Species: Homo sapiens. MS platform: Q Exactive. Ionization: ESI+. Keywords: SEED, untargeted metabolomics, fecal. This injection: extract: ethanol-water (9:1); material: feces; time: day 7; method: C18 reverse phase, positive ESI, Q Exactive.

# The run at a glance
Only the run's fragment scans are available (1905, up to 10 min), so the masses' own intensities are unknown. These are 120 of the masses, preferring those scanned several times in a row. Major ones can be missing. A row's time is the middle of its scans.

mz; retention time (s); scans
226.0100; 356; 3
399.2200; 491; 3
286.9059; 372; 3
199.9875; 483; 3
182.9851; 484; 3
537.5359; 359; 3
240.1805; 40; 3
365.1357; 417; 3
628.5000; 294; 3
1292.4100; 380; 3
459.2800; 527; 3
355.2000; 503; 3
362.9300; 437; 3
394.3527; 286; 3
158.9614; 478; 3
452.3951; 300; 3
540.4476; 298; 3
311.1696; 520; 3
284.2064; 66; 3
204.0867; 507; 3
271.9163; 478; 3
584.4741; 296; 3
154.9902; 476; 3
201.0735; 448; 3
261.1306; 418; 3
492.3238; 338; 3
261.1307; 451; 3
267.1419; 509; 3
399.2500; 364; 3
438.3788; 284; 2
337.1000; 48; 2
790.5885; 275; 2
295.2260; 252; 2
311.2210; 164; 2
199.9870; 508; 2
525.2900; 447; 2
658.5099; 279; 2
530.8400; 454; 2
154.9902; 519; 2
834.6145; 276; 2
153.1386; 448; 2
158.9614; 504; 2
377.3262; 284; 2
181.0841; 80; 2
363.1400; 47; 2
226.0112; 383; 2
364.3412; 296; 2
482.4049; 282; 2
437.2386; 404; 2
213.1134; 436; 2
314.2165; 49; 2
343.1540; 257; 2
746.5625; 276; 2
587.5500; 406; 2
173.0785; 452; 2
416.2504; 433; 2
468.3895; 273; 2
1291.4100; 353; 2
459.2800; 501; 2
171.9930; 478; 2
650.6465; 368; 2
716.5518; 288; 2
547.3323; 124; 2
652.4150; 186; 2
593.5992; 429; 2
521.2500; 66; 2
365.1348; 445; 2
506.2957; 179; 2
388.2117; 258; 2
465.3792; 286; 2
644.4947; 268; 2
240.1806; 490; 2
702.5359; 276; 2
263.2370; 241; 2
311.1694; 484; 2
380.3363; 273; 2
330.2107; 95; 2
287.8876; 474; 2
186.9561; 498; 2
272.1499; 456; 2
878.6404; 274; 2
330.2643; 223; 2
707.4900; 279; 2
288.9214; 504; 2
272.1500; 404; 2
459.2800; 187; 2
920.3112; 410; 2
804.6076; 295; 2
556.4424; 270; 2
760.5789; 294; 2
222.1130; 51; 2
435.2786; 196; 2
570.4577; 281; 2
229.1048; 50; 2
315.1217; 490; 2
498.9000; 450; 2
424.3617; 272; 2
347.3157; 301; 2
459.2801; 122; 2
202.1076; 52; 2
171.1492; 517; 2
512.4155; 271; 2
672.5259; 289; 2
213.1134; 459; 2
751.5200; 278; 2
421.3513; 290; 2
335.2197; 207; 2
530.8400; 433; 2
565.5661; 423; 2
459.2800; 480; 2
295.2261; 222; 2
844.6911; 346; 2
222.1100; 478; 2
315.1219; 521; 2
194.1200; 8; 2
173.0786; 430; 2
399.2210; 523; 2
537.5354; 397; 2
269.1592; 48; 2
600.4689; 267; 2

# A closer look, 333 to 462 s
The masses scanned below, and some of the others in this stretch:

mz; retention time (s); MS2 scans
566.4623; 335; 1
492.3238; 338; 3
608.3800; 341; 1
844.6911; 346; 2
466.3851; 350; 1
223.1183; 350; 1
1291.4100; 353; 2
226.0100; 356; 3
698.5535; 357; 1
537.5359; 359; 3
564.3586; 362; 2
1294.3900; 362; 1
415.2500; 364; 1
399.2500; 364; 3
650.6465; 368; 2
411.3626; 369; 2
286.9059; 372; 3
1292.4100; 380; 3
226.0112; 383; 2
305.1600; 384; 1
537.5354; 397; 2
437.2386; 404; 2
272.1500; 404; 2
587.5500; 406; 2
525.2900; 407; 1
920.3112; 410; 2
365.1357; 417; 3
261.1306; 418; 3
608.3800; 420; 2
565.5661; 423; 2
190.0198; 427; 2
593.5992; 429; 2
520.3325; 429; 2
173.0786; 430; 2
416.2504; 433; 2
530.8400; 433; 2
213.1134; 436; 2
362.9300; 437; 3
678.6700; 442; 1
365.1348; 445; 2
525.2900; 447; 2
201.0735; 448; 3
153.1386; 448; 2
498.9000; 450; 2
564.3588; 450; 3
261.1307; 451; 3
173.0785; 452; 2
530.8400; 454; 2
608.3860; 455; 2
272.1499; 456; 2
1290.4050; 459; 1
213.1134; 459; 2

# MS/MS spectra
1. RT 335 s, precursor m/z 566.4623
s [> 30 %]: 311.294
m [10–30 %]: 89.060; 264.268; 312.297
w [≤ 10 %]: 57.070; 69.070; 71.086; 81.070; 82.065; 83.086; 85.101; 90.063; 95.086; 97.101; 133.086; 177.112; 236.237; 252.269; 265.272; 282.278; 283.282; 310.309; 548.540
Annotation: Ion formula C30H64NO8+; adduct and structure open. Estimated probability 0.99. Likely class: Fatty Acyls.
Annotated peaks: 264.268 C18H34N+; 282.278 C18H36NO+; 311.294 C20H39O2+

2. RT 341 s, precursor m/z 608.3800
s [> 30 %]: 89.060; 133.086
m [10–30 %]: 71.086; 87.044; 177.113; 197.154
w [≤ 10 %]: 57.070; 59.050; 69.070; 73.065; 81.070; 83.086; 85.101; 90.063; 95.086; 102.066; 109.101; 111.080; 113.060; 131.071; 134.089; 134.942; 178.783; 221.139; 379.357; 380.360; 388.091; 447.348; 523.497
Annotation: [M+NH4]+ of C26H54O14; probably HO-PEG13-OH, OCCOCCOCCOCCOCCOCCOCCOCCOCCOCCOCCOCCOCCO or a near isomer. Estimated probability 0.83. Likely class: Organooxygen compounds.
Annotated peaks: 57.070 C4H9+; 71.086 C5H11+; 85.101 C6H13+; 87.044 C4H7O2+; 89.060 C4H9O2+; 177.113 C8H17O4+; 197.154 C12H21O2+
Possible structures for C26H54O14 [M+NH4]+ (probability): HO-PEG13-OH, OCCOCCOCCOCCOCCOCCOCCOCCOCCOCCOCCOCCOCCO: 39%; not listed: 61%

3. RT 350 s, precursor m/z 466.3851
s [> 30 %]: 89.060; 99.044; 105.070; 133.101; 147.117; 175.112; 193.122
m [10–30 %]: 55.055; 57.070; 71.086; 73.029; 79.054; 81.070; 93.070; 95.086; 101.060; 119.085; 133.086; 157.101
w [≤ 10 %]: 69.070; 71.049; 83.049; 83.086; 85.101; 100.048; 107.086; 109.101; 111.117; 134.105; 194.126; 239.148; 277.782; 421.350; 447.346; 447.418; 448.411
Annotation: Ion C28H52NO4+, likely [M+NH4]+ of C28H48O4; structure open. Estimated probability 0.95.
Annotated peaks: 55.055 C4H7+; 57.070 C4H9+; 69.070 C5H9+; 71.049 C4H7O+; 71.086 C5H11+; 73.029 C3H5O2+; 79.054 C6H7+; 81.070 C6H9+; 83.049 C5H7O+; 85.101 C6H13+; 93.070 C7H9+; 95.086 C7H11+; 99.044 C5H7O2+; 101.060 C5H9O2+; 105.070 C8H9+; 107.086 C8H11+; 109.101 C8H13+; 119.085 C9H11+; 147.117 C11H15+; 157.101 C12H13+; 175.112 C12H15O+; 193.122 C12H17O2+

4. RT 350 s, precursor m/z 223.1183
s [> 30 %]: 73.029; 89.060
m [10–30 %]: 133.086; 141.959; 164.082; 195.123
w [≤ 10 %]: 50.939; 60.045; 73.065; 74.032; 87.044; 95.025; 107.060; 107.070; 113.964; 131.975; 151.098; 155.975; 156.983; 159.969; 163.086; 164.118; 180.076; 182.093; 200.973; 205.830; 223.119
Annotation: Likely 2-[2-[2-(2-hydroxyethoxy)ethoxy]ethoxy]ethyl formate, O=COCCOCCOCCOCCO (C9H18O6, [M+H]+). Estimated probability 0.74. Likely class: Carboxylic acids and derivatives.
Annotated peaks: 73.029 C3H5O2+; 89.060 C4H9O2+; 195.123 C8H19O5+; 223.119 C9H19O6+ (precursor)
Possible structures for C9H18O6 [M+H]+ (probability): 2-[2-[2-(2-hydroxyethoxy)ethoxy]ethoxy]ethyl formate, O=COCCOCCOCCOCCO: 74%; not listed: 26%

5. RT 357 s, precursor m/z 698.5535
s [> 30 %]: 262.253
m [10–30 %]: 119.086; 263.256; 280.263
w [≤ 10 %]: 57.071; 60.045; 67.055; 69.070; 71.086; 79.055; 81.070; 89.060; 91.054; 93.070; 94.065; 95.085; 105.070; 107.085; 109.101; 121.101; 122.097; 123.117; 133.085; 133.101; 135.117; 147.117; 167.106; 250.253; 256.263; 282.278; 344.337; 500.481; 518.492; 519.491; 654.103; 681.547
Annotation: Ion C40H76NO8+, likely [M+H]+ of C40H75NO8; structure open. Estimated probability 0.95. Likely class: Sphingolipids.
Annotated peaks: 81.070 C6H9+; 94.065 C6H8N+; 95.085 C7H11+; 107.085 C8H11+; 109.101 C8H13+; 119.086 C9H11+; 250.253 C17H32N+; 262.253 C18H32N+; 280.263 C18H34NO+; 282.278 C18H36NO+; 500.481 C34H62NO+; 518.492 C34H64NO2+

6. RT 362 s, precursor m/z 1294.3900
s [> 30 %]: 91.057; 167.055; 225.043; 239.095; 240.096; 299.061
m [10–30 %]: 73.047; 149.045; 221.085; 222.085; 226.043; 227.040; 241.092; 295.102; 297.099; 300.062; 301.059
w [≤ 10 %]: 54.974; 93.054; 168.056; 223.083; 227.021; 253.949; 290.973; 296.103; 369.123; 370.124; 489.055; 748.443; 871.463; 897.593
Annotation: Likely siloxane background ion. Estimated probability 0.95.

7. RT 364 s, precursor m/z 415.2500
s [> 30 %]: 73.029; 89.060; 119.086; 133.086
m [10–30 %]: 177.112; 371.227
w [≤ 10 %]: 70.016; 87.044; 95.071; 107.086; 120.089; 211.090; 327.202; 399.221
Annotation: [M+H]+ of C18H38O10; probably Nonaethylene glycol, OCCOCCOCCOCCOCCOCCOCCOCCOCCO or a near isomer. Estimated probability 0.83. Likely class: Organooxygen compounds.
Annotated peaks: 73.029 C3H5O2+; 87.044 C4H7O2+; 89.060 C4H9O2+; 119.086 C9H11+; 177.112 C8H17O4+; 371.227 C16H35O9+
Possible structures for C18H38O10 [M+H]+ (probability): Nonaethylene glycol, OCCOCCOCCOCCOCCOCCOCCOCCOCCO: 44%; not listed: 56%

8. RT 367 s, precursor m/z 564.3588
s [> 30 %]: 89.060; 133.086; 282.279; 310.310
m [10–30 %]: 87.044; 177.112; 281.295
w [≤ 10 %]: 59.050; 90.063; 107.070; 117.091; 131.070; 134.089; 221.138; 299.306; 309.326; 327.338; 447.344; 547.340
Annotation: Ion formula C24H54NO13+; adduct and structure open. Estimated probability 1.00. Likely class: Organooxygen compounds.
Annotated peaks: 87.044 C4H7O2+; 89.060 C4H9O2+; 177.112 C8H17O4+; 282.279 C18H36NO+; 310.310 C20H40NO+

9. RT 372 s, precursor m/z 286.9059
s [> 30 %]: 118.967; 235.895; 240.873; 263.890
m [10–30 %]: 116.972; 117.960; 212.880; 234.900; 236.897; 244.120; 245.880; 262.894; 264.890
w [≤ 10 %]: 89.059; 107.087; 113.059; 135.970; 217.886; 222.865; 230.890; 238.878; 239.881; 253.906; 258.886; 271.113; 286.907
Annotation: Likely inorganic or metal-containing ion. Estimated probability 0.80.

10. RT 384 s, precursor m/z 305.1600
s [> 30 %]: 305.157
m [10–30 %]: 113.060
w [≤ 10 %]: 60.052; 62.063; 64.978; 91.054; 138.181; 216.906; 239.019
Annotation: Low-mass fragments fit 91.054 C7H7+. Tentative formulas, best first: C14H25O7+ 0.13.

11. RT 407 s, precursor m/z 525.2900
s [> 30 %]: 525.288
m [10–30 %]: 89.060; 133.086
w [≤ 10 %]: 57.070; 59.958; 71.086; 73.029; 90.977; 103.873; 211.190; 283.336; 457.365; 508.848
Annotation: Likely undecaethylene glycol, OCCOCCOCCOCCOCCOCCOCCOCCOCCOCCOCCO (C22H46O12, [M+Na]+). Estimated probability 0.82. Likely class: Organooxygen compounds. This ion alone may not settle the call.
Annotated peaks: 57.070 C4H9+; 71.086 C5H11+; 73.029 C3H5O2+; 89.060 C4H9O2+; 525.288 C22H46NaO12+ (precursor)

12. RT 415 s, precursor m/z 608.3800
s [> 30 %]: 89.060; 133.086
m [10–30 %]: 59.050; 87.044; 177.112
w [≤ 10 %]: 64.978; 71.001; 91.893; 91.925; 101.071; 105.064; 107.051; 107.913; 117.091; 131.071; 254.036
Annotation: [M+NH4]+ of C26H54O14; probably HO-PEG13-OH, OCCOCCOCCOCCOCCOCCOCCOCCOCCOCCOCCOCCOCCO or a near isomer. Estimated probability 0.84. Likely class: Organooxygen compounds.
Annotated peaks: 59.050 C3H7O+; 87.044 C4H7O2+; 89.060 C4H9O2+; 177.112 C8H17O4+
Possible structures for C26H54O14 [M+NH4]+ (probability): HO-PEG13-OH, OCCOCCOCCOCCOCCOCCOCCOCCOCCOCCOCCOCCOCCO: 39%; not listed: 61%

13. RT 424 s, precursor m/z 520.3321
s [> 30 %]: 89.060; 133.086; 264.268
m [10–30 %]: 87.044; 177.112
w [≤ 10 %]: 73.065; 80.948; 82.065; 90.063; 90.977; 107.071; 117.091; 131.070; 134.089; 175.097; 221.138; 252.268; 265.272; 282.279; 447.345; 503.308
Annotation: Ion formula C22H50NO12+; adduct and structure open. Estimated probability 0.98. Likely class: Organooxygen compounds.
Annotated peaks: 87.044 C4H7O2+; 89.060 C4H9O2+; 177.112 C8H17O4+; 252.268 C17H34N+; 264.268 C18H34N+; 282.279 C18H36NO+; 503.308 C22H47O12+

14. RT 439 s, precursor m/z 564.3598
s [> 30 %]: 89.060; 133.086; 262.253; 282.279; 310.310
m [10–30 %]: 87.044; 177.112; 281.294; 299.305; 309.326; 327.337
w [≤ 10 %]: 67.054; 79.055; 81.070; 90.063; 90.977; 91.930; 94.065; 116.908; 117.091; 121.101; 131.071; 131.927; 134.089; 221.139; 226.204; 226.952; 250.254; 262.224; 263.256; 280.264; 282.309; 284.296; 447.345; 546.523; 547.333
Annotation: Ion formula C24H54NO13+; adduct and structure open. Estimated probability 0.92. Likely class: Organooxygen compounds.
Annotated peaks: 87.044 C4H7O2+; 89.060 C4H9O2+; 177.112 C8H17O4+; 262.253 C18H32N+; 280.264 C18H34NO+; 282.279 C18H36NO+; 310.310 C20H40NO+

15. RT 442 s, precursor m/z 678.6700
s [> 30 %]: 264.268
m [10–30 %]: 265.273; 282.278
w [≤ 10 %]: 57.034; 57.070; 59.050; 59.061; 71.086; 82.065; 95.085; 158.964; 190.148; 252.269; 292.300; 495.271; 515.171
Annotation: Ion C44H88NO3+, likely [M+H]+ of C44H87NO3; structure open. Estimated probability 0.99. Likely class: Sphingolipids.
Annotated peaks: 59.050 C3H7O+; 252.269 C17H34N+; 264.268 C18H34N+; 282.278 C18H36NO+; 292.300 C20H38N+

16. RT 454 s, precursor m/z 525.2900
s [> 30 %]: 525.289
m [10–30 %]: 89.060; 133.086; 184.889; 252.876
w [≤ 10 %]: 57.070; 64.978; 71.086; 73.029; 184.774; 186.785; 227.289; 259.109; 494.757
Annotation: Best ion formula, uncertain: C22H46NaO12+. This ion alone may not settle the call.

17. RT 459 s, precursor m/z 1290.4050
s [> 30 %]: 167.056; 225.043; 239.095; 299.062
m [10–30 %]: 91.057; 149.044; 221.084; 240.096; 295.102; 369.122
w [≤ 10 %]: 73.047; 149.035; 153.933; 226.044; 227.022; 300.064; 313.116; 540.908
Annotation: Likely siloxane background ion. Estimated probability 0.95.

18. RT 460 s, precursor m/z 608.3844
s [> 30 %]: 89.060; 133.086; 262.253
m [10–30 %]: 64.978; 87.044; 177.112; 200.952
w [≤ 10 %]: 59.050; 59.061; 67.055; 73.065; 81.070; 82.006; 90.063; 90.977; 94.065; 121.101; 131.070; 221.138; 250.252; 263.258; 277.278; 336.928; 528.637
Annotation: Ion formula C26H58NO14+; adduct and structure open. Estimated probability 0.99. Likely class: Organooxygen compounds.
Annotated peaks: 87.044 C4H7O2+; 89.060 C4H9O2+; 177.112 C8H17O4+; 262.253 C18H32N+

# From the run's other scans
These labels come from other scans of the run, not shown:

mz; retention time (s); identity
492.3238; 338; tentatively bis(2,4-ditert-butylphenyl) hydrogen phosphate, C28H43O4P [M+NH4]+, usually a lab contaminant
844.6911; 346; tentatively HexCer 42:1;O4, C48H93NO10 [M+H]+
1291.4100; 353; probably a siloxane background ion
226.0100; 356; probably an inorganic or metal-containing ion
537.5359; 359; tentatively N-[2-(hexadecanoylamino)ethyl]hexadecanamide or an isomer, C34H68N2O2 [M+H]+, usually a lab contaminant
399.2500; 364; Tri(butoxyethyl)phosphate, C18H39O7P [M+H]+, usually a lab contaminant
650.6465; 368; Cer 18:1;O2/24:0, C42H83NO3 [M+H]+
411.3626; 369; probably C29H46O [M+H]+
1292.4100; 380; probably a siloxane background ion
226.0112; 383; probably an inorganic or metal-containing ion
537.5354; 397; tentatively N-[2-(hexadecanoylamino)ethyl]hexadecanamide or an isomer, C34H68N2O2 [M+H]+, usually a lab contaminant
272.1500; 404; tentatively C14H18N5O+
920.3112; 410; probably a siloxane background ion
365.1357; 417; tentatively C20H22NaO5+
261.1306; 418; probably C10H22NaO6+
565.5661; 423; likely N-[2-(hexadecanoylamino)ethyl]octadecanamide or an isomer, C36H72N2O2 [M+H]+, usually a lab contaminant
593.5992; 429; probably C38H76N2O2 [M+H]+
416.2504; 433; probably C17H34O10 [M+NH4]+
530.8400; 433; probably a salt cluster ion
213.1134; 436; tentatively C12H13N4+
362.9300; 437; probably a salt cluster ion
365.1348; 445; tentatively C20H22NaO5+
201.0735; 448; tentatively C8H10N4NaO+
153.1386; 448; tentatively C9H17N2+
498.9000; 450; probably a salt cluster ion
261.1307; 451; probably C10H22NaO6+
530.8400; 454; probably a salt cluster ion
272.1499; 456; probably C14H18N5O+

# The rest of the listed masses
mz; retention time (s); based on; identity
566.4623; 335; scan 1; C30H64NO8+
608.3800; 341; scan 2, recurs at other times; likely HO-PEG13-OH or an isomer, C26H54O14 [M+NH4]+, usually a lab contaminant (perhaps background, or a peak's tail)
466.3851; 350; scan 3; probably C28H48O4 [M+NH4]+
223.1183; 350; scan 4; likely 2-[2-[2-(2-hydroxyethoxy)ethoxy]ethoxy]ethyl formate, C9H18O6 [M+H]+, usually a lab contaminant
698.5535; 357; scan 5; probably C40H75NO8 [M+H]+
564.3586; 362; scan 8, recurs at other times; C24H54NO13+ (perhaps background, or a peak's tail)
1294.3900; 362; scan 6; probably a siloxane background ion
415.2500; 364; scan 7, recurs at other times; likely Nonaethylene glycol or an isomer, C18H38O10 [M+H]+, usually a lab contaminant (perhaps background, or a peak's tail)
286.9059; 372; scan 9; probably an inorganic or metal-containing ion
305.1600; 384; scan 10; unassigned
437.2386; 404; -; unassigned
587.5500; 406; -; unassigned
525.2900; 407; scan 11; likely undecaethylene glycol, C22H46O12 [M+Na]+, usually a lab contaminant
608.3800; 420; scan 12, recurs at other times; likely HO-PEG13-OH or an isomer, C26H54O14 [M+NH4]+, usually a lab contaminant (perhaps background, or a peak's tail)
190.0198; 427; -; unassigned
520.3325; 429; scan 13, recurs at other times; C22H50NO12+ (perhaps background, or a peak's tail)
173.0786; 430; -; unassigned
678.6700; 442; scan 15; probably C44H87NO3 [M+H]+
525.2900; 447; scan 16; tentatively C22H46NaO12+
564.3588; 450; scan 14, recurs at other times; C24H54NO13+ (perhaps background, or a peak's tail)
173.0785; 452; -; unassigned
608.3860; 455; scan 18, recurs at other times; C26H58NO14+ (perhaps background, or a peak's tail)
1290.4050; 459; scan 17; probably a siloxane background ion
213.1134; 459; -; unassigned